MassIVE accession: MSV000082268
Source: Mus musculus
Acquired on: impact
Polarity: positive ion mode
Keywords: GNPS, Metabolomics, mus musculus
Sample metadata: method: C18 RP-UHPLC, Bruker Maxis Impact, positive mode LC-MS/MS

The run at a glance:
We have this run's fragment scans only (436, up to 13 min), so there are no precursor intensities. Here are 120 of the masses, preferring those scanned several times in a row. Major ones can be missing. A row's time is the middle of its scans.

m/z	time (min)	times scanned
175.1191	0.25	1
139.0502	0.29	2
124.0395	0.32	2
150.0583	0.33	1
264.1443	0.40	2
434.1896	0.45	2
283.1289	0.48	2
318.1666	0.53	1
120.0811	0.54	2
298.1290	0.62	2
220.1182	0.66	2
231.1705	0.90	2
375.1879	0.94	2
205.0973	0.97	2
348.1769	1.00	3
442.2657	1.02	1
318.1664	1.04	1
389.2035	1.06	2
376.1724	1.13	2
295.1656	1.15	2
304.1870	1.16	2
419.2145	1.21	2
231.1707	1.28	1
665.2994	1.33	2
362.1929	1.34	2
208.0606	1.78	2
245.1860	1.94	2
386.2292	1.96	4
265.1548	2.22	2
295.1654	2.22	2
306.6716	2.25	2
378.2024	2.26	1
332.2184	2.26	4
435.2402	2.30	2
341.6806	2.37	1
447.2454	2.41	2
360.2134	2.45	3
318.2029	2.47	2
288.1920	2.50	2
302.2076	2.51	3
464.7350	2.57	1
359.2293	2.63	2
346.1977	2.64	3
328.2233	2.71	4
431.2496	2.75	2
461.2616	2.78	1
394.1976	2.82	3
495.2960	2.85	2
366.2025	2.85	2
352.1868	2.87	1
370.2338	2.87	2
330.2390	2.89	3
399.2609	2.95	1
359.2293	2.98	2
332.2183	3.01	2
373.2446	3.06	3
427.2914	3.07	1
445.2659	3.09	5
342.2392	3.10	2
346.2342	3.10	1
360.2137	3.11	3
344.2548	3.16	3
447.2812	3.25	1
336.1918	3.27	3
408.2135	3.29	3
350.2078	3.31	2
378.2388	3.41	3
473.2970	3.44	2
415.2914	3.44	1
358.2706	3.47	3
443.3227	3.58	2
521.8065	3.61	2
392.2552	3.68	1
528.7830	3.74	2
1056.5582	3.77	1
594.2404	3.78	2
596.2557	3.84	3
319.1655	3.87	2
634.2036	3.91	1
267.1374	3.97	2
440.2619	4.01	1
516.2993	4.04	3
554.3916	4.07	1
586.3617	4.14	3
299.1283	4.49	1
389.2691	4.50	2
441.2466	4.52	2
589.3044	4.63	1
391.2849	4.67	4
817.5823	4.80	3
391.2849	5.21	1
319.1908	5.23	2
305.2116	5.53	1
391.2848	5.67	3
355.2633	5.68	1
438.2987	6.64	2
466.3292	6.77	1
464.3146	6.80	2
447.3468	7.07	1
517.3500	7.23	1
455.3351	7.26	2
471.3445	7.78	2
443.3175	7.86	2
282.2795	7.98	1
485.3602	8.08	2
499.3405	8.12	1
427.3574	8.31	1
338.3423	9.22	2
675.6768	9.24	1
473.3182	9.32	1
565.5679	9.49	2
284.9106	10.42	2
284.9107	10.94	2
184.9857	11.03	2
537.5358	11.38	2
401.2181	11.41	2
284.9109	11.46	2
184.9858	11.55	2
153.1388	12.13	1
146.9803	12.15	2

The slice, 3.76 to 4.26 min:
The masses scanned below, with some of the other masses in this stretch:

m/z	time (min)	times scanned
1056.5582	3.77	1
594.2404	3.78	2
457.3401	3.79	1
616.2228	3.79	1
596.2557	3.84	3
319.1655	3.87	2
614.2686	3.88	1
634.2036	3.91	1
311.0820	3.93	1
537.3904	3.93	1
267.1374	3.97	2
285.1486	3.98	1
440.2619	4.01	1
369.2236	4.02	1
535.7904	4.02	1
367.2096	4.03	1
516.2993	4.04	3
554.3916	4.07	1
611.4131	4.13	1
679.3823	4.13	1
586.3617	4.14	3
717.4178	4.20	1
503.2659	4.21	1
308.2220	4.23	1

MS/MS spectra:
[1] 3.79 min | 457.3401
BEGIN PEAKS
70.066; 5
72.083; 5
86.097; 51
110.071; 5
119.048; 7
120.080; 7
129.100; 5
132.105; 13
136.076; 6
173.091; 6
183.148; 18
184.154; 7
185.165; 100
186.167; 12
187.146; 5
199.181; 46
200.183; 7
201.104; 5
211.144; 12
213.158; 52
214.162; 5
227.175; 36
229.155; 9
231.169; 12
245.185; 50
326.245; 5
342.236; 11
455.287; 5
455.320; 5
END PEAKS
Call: Ion C23H45N4O5+, likely [M+H]+ of C23H44N4O5; structure open.
Peak assignments: 86.097 C5H12N+; 110.071 C5H8N3+; 119.048 C8H7O+; 136.076 C8H10NO+; 185.165 C10H21N2O+; 199.181 C11H23N2O+; 211.144 C11H19N2O2+; 227.175 C12H23N2O2+; 229.155 C11H21N2O3+

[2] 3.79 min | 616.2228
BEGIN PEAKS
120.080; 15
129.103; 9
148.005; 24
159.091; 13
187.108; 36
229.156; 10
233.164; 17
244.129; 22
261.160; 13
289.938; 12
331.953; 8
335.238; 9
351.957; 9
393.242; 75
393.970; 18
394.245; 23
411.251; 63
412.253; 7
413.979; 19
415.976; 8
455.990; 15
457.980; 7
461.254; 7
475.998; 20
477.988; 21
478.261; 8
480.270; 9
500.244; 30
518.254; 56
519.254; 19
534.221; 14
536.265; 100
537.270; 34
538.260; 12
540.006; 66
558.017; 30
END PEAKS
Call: Ion C26H43NNaO10S2+, likely [M+Na]+ of C26H43NO10S2; structure open. Class: Steroids and steroid derivatives. A better scan would help confirm this.
Peak assignments: 229.156 C14H22NaO+; 331.953 C10H6NO8S2+; 411.251 C24H36NaO4+; 500.244 C25H40O8S+•; 518.254 C26H41NNaO6S+; 534.221 C24H40NO8S2+; 536.265 C26H43NNaO7S+

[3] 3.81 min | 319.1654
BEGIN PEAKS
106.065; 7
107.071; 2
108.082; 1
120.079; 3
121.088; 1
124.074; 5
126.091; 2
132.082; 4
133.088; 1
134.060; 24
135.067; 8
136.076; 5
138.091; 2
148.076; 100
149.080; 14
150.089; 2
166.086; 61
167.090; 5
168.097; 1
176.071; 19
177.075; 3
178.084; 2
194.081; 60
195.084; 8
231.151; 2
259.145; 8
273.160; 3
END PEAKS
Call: Ion C17H23N2O4+, likely [M+H]+ of C17H22N2O4; structure open.
Peak assignments: 106.065 C7H8N+; 134.060 C8H8NO+; 136.076 C8H10NO+; 148.076 C9H10NO+; 166.086 C9H12NO2+; 176.071 C10H10NO2+; 194.081 C10H12NO3+

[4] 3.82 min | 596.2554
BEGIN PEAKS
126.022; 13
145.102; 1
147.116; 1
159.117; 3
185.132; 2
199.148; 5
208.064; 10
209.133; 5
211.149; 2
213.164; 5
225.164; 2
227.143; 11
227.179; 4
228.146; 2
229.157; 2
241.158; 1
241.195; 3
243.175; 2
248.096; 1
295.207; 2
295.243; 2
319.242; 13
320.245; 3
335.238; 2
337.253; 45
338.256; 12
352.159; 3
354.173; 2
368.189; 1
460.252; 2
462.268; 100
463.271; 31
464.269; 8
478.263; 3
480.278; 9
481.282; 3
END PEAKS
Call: Composition C26H46NO10S2+; not identified further.

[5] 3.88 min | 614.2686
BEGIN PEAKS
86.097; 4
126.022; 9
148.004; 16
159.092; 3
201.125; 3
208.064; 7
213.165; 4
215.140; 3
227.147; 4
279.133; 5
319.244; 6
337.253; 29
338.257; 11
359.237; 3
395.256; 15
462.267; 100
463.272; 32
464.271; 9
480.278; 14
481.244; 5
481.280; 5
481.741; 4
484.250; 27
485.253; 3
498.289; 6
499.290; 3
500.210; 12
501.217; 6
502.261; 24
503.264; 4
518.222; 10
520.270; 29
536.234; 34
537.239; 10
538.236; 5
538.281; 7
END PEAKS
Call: Candidate ion formulas, none certain: C35H40N3O5S+ 0.10.

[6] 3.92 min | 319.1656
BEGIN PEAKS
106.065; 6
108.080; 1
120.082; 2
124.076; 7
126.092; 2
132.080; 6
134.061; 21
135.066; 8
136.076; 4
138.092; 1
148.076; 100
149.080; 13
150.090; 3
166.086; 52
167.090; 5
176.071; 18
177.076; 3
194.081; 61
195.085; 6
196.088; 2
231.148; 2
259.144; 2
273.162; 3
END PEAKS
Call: Ion C17H23N2O4+, likely [M+H]+ of C17H22N2O4; structure open.
Peak assignments: 106.065 C7H8N+; 124.076 C7H10NO+; 132.080 C9H10N+; 134.061 C8H8NO+; 148.076 C9H10NO+; 166.086 C9H12NO2+; 176.071 C10H10NO2+; 194.081 C10H12NO3+

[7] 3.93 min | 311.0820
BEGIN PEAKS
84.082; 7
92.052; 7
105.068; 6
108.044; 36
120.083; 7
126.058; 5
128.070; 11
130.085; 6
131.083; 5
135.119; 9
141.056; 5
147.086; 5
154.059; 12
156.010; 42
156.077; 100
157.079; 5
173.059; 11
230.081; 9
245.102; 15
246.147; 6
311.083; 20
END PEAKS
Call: Likely Sulfadimethoxine, COc1cc(NS(=O)(=O)c2ccc(N)cc2)nc(OC)n1 (C12H14N4O4S, [M+H]+). Class: Benzene and substituted derivatives.
Possible structures for C12H14N4O4S [M+H]+ (probability): Sulfadimethoxine, COc1cc(NS(=O)(=O)c2ccc(N)cc2)nc(OC)n1: 0.75; sulphamoprine, COc1cc(OC)nc(NS(=O)(=O)c2ccc(N)cc2)n1: 0.09; Sulfadoxine, COc1ncnc(NS(=O)(=O)c2ccc(N)cc2)c1OC: 0.05; something else: 0.11
Peak assignments: 92.052 C3H10NS+; 108.044 C6H6NO+; 128.070 C6H10NO2+; 156.010 C4H4N4OS+•; 156.077 C6H10N3O2+; 311.083 precursor

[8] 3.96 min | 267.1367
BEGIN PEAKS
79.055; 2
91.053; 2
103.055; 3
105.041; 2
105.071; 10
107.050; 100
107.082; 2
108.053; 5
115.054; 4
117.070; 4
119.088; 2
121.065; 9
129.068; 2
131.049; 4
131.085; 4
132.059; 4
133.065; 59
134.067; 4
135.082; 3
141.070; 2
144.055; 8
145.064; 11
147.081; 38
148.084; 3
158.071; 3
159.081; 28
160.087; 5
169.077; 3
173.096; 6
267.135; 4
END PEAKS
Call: Ion C18H19O2+, likely [M+H]+ of C18H18O2; structure open.
Possible structures for C18H18O2 [M+H]+ (probability): 4b,5,6,10b,11,12-hexahydrochrysene-2,8-diol, Oc1ccc2c(c1)CCC1c3ccc(O)cc3CCC21: 0.08; Oc1ccc2c(c1)CCC1(C2)Cc2ccc(O)cc2C1: 0.05; Oc1ccc2c(c1)CC1(CC2)Cc2ccc(O)cc2C1: 0.04; something else: 0.83
Peak assignments: 105.071 C8H9+; 107.050 C7H7O+; 115.054 C9H7+; 117.070 C9H9+; 121.065 C8H9O+; 131.085 C10H11+; 133.065 C9H9O+; 145.064 C10H9O+; 147.081 C10H11O+; 159.081 C11H11O+; 173.096 C12H13O+; 267.135 precursor

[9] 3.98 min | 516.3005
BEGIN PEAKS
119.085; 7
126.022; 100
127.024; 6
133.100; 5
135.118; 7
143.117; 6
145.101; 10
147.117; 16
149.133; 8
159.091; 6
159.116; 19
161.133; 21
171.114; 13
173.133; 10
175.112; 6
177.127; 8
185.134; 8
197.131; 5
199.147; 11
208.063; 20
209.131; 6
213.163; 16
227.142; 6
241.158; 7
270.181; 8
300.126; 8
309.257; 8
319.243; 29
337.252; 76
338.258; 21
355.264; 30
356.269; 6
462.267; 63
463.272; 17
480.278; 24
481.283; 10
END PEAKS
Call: Ion C26H46NO7S+, likely [M+H]+ of C26H45NO7S; structure open. Class: Steroids and steroid derivatives.
Peak assignments: 119.085 C9H11+; 126.022 C2H8NO3S+; 145.101 C11H13+; 147.117 C11H15+; 149.133 C11H17+; 161.133 C12H17+; 173.133 C13H17+; 175.112 C12H15O+; 177.127 C12H17O+; 208.063 C7H14NO4S+; 241.158 C17H21O+; 300.126 C14H22NO4S+; 309.257 C23H33+; 319.243 C24H31+; 337.252 C24H33O+; 355.264 C24H35O2+; 462.267 C26H40NO4S+; 480.278 C26H42NO5S+

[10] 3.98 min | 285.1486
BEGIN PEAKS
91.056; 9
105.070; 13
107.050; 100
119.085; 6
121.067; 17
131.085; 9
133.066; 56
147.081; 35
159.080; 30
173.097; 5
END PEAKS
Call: Tentatively Enterodiol, OCC(Cc1cccc(O)c1)C(CO)Cc1cccc(O)c1 (C18H22O4, [M+H-H2O]+).
Possible structures (probability): Enterodiol, OCC(Cc1cccc(O)c1)C(CO)Cc1cccc(O)c1 as [M+H-H2O]+: 0.65; Oc1cccc(CC2COCC2Cc2cccc(O)c2)c1 as [M+H]+: 0.21; something else: 0.14
Peak assignments: 105.070 C8H9+; 107.050 C7H7O+; 119.085 C9H11+; 131.085 C10H11+; 133.066 C9H9O+; 147.081 C10H11O+; 159.080 C11H11O+; 173.097 C12H13O+

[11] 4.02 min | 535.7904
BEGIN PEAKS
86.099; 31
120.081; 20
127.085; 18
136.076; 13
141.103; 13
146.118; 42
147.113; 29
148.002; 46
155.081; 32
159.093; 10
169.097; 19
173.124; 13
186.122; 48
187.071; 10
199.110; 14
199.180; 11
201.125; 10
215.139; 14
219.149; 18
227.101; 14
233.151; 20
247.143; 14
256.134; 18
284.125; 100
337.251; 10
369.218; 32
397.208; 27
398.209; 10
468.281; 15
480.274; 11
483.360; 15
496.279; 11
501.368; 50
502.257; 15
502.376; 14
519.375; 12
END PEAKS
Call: Fragments with one fitting formula: 169.097 C8H13N2O2+, 155.081 C7H11N2O2+, 146.118 C7H16NO2+, 141.103 C7H13N2O+.

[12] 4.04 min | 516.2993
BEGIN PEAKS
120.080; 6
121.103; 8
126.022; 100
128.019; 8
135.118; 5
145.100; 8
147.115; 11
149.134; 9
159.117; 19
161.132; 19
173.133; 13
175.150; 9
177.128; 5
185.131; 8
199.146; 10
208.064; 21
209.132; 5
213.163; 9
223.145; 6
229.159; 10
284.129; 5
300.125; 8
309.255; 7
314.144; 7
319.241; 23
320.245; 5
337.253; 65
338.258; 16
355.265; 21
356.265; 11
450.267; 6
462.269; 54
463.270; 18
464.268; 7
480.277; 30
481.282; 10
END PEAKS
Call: Putatively taurohyocholic acid (C26H45NO7S, [M+H]+): CC(CCC(=O)NCCS(=O)(=O)O)C1CCC2C3C(O)C(O)C4CC(O)CCC4(C)C3CCC12C.
Peak assignments: 126.022 C2H8NO3S+; 159.117 C12H15+; 161.132 C12H17+; 173.133 C13H17+; 177.128 C12H17O+; 208.064 C7H14NO4S+; 209.132 C16H17+; 213.163 C16H21+; 229.159 C16H21O+; 300.125 C14H22NO4S+; 319.241 C24H31+; 337.253 C24H33O+; 450.267 C25H40NO4S+; 464.268 C22H42NO7S+; 480.277 C26H42NO5S+

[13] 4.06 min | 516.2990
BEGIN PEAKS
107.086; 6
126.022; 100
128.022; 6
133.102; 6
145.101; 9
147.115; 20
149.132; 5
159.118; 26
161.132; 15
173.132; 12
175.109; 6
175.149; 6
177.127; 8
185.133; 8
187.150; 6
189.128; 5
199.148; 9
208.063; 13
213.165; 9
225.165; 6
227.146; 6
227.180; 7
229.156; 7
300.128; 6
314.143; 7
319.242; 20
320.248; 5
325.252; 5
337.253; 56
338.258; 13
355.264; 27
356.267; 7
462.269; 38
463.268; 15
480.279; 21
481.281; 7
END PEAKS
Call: Ion C26H46NO7S+, likely [M+H]+ of C26H45NO7S; structure open. Class: Steroids and steroid derivatives.
Peak assignments: 107.086 C8H11+; 126.022 C2H8NO3S+; 133.102 C10H13+; 145.101 C11H13+; 149.132 C11H17+; 161.132 C12H17+; 173.132 C13H17+; 175.149 C13H19+; 177.127 C12H17O+; 185.133 C14H17+; 189.128 C13H17O+; 199.148 C15H19+; 213.165 C16H21+; 227.146 C13H23OS+; 227.180 C17H23+; 314.143 C15H24NO4S+; 319.242 C24H31+; 325.252 C23H33O+; 337.253 C24H33O+; 355.264 C24H35O2+; 462.269 C26H40NO4S+; 480.279 C26H42NO5S+

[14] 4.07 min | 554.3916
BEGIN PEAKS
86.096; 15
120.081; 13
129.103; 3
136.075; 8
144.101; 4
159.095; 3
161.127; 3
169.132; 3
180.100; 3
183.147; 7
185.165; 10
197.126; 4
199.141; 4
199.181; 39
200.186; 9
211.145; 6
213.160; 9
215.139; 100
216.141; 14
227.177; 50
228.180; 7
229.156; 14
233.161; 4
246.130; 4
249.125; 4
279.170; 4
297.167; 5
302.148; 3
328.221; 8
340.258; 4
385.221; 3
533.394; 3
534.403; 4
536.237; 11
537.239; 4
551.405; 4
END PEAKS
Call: Ion C28H52N5O6+, likely [M+H]+ of C28H51N5O6; structure open. Class: Polypeptides.
Peak assignments: 86.096 C5H12N+; 185.165 C10H21N2O+; 199.181 C11H23N2O+; 211.145 C11H19N2O2+; 213.160 C11H21N2O2+; 215.139 C10H19N2O3+; 279.170 C15H23N2O3+

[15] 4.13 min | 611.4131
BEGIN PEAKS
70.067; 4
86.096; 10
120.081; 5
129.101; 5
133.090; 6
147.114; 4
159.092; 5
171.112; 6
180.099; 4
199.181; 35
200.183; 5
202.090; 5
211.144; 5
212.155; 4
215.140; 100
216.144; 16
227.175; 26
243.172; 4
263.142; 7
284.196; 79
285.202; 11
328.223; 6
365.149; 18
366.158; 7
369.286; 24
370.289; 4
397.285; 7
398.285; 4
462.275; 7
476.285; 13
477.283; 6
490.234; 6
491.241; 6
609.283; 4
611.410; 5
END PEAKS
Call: Tentative composition C30H55N6O7+.
Peak assignments: 86.096 C5H12N+; 159.092 C10H11N2+; 171.112 C8H15N2O2+; 199.181 C11H23N2O+; 211.144 C11H19N2O2+; 215.140 C10H19N2O3+; 227.175 C12H23N2O2+; 284.196 C14H26N3O3+; 328.223 C16H30N3O4+; 369.286 C19H37N4O3+; 611.410 precursor

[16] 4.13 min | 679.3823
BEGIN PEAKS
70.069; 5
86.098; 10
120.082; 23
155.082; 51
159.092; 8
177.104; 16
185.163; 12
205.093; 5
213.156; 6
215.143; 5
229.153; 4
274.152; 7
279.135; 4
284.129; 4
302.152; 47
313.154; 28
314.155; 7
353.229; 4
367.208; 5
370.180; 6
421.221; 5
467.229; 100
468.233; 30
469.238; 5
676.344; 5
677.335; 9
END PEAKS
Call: Ion C36H51N6O7+, likely [M+H]+ of C36H50N6O7; structure open. A better scan would help confirm this.
Peak assignments: 155.082 C7H11N2O2+; 159.092 C10H11N2+; 205.093 C6H13N4O4+; 215.143 C15H19O+; 274.152 C10H20N5O4+; 313.154 C18H21N2O3+; 367.208 C16H27N6O4+; 370.180 C25H24NO2+; 421.221 C23H33O7+; 467.229 C25H31N4O5+

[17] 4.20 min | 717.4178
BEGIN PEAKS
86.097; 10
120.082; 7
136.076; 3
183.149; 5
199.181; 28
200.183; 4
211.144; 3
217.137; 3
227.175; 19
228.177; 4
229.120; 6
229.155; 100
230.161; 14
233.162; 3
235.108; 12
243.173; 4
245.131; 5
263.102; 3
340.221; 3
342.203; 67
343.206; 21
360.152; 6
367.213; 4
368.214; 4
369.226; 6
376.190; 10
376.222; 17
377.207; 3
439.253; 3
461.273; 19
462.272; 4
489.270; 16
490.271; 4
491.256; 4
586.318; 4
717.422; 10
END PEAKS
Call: Ion C36H57N6O9+, likely [M+H]+ of C36H56N6O9; structure open. Class: Polypeptides.
Peak assignments: 86.097 C5H12N+; 183.149 C10H19N2O+; 199.181 C11H23N2O+; 227.175 C12H23N2O2+; 229.120 C11H13N6+; 229.155 C11H21N2O3+; 230.161 C9H20N5O2+; 235.108 C12H15N2O3+; 342.203 C16H28N3O5+; 360.152 C13H22N5O7+; 376.190 C24H26NO3+; 462.272 C23H36N5O5+; 489.270 C25H37N4O6+; 717.422 precursor

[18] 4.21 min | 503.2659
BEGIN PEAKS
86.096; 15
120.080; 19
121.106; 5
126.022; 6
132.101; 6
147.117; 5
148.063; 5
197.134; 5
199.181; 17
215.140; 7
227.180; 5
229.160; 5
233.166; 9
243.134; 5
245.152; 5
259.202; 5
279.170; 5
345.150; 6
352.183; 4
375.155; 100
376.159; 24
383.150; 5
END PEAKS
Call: Fragments with one fitting formula: 147.117 C11H15+, 86.096 C5H12N+.

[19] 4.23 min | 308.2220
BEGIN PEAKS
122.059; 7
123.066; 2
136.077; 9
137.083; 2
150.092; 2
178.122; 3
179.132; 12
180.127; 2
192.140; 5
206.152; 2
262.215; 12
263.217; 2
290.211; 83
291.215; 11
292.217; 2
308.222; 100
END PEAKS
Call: Ion C18H30NO3+, likely [M+H]+ of C18H29NO3; structure open. A better scan would help confirm this.
Possible structures for C18H29NO3 [M+H]+ (probability): 1-hydroxy-12-(5-hydroxy-6-methylpyridin-2-yl)dodecan-6-one, Cc1nc(CCCCCCC(=O)CCCCCO)ccc1O: 0.05; 12-(4-hydroxyanilino)dodecanoic acid, O=C(O)CCCCCCCCCCCNc1ccc(O)cc1: 0.03; O=C(O)CC1(CN2CC3(CCCCC3)CC2=O)CCCCC1: 0.03; something else: 0.89
Peak assignments: 122.059 C7H8NO+; 136.077 C8H10NO+; 290.211 C18H28NO2+; 308.222 precursor

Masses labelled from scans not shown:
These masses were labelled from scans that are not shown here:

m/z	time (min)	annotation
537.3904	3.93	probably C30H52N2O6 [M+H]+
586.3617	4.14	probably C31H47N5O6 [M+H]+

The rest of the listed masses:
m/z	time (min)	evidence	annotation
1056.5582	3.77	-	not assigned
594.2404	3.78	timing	probably [M+H]+ of the molecule that gives 616.2228 (C26H43NO10S2)
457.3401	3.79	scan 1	probably C23H44N4O5 [M+H]+
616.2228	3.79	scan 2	probably C26H43NO10S2 [M+Na]+
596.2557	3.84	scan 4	probably C26H46NO10S2+
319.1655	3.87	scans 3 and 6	probably C17H22N2O4 [M+H]+
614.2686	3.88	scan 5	not assigned
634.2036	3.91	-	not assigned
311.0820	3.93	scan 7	likely Sulfadimethoxine, C12H14N4O4S [M+H]+, often an added standard
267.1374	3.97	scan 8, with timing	probably [M+H-2H2O]+ of the molecule that gives 285.1486 (tentatively Enterodiol)
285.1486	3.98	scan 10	tentatively Enterodiol, C18H22O4 [M+H-H2O]+
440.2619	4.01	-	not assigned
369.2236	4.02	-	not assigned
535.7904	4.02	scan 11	not assigned
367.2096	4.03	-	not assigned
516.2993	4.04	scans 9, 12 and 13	putatively taurohyocholic acid, C26H45NO7S [M+H]+
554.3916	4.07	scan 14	probably C28H51N5O6 [M+H]+
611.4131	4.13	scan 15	tentatively C30H55N6O7+
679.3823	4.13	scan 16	probably C36H50N6O7 [M+H]+
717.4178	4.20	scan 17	probably C36H56N6O9 [M+H]+
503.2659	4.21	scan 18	not assigned
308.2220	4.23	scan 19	probably C18H29NO3 [M+H]+

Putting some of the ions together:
- At 3.79 min, 2 masses probably come from one molecule, C26H43NO10S2: 616.2228 [M+Na]+ and 594.2404 [M+H]+.
- At 3.98 min, 2 masses probably come from one molecule, tentatively Enterodiol (C18H22O4): 285.1486 [M+H-H2O]+ and 267.1374 [M+H-2H2O]+.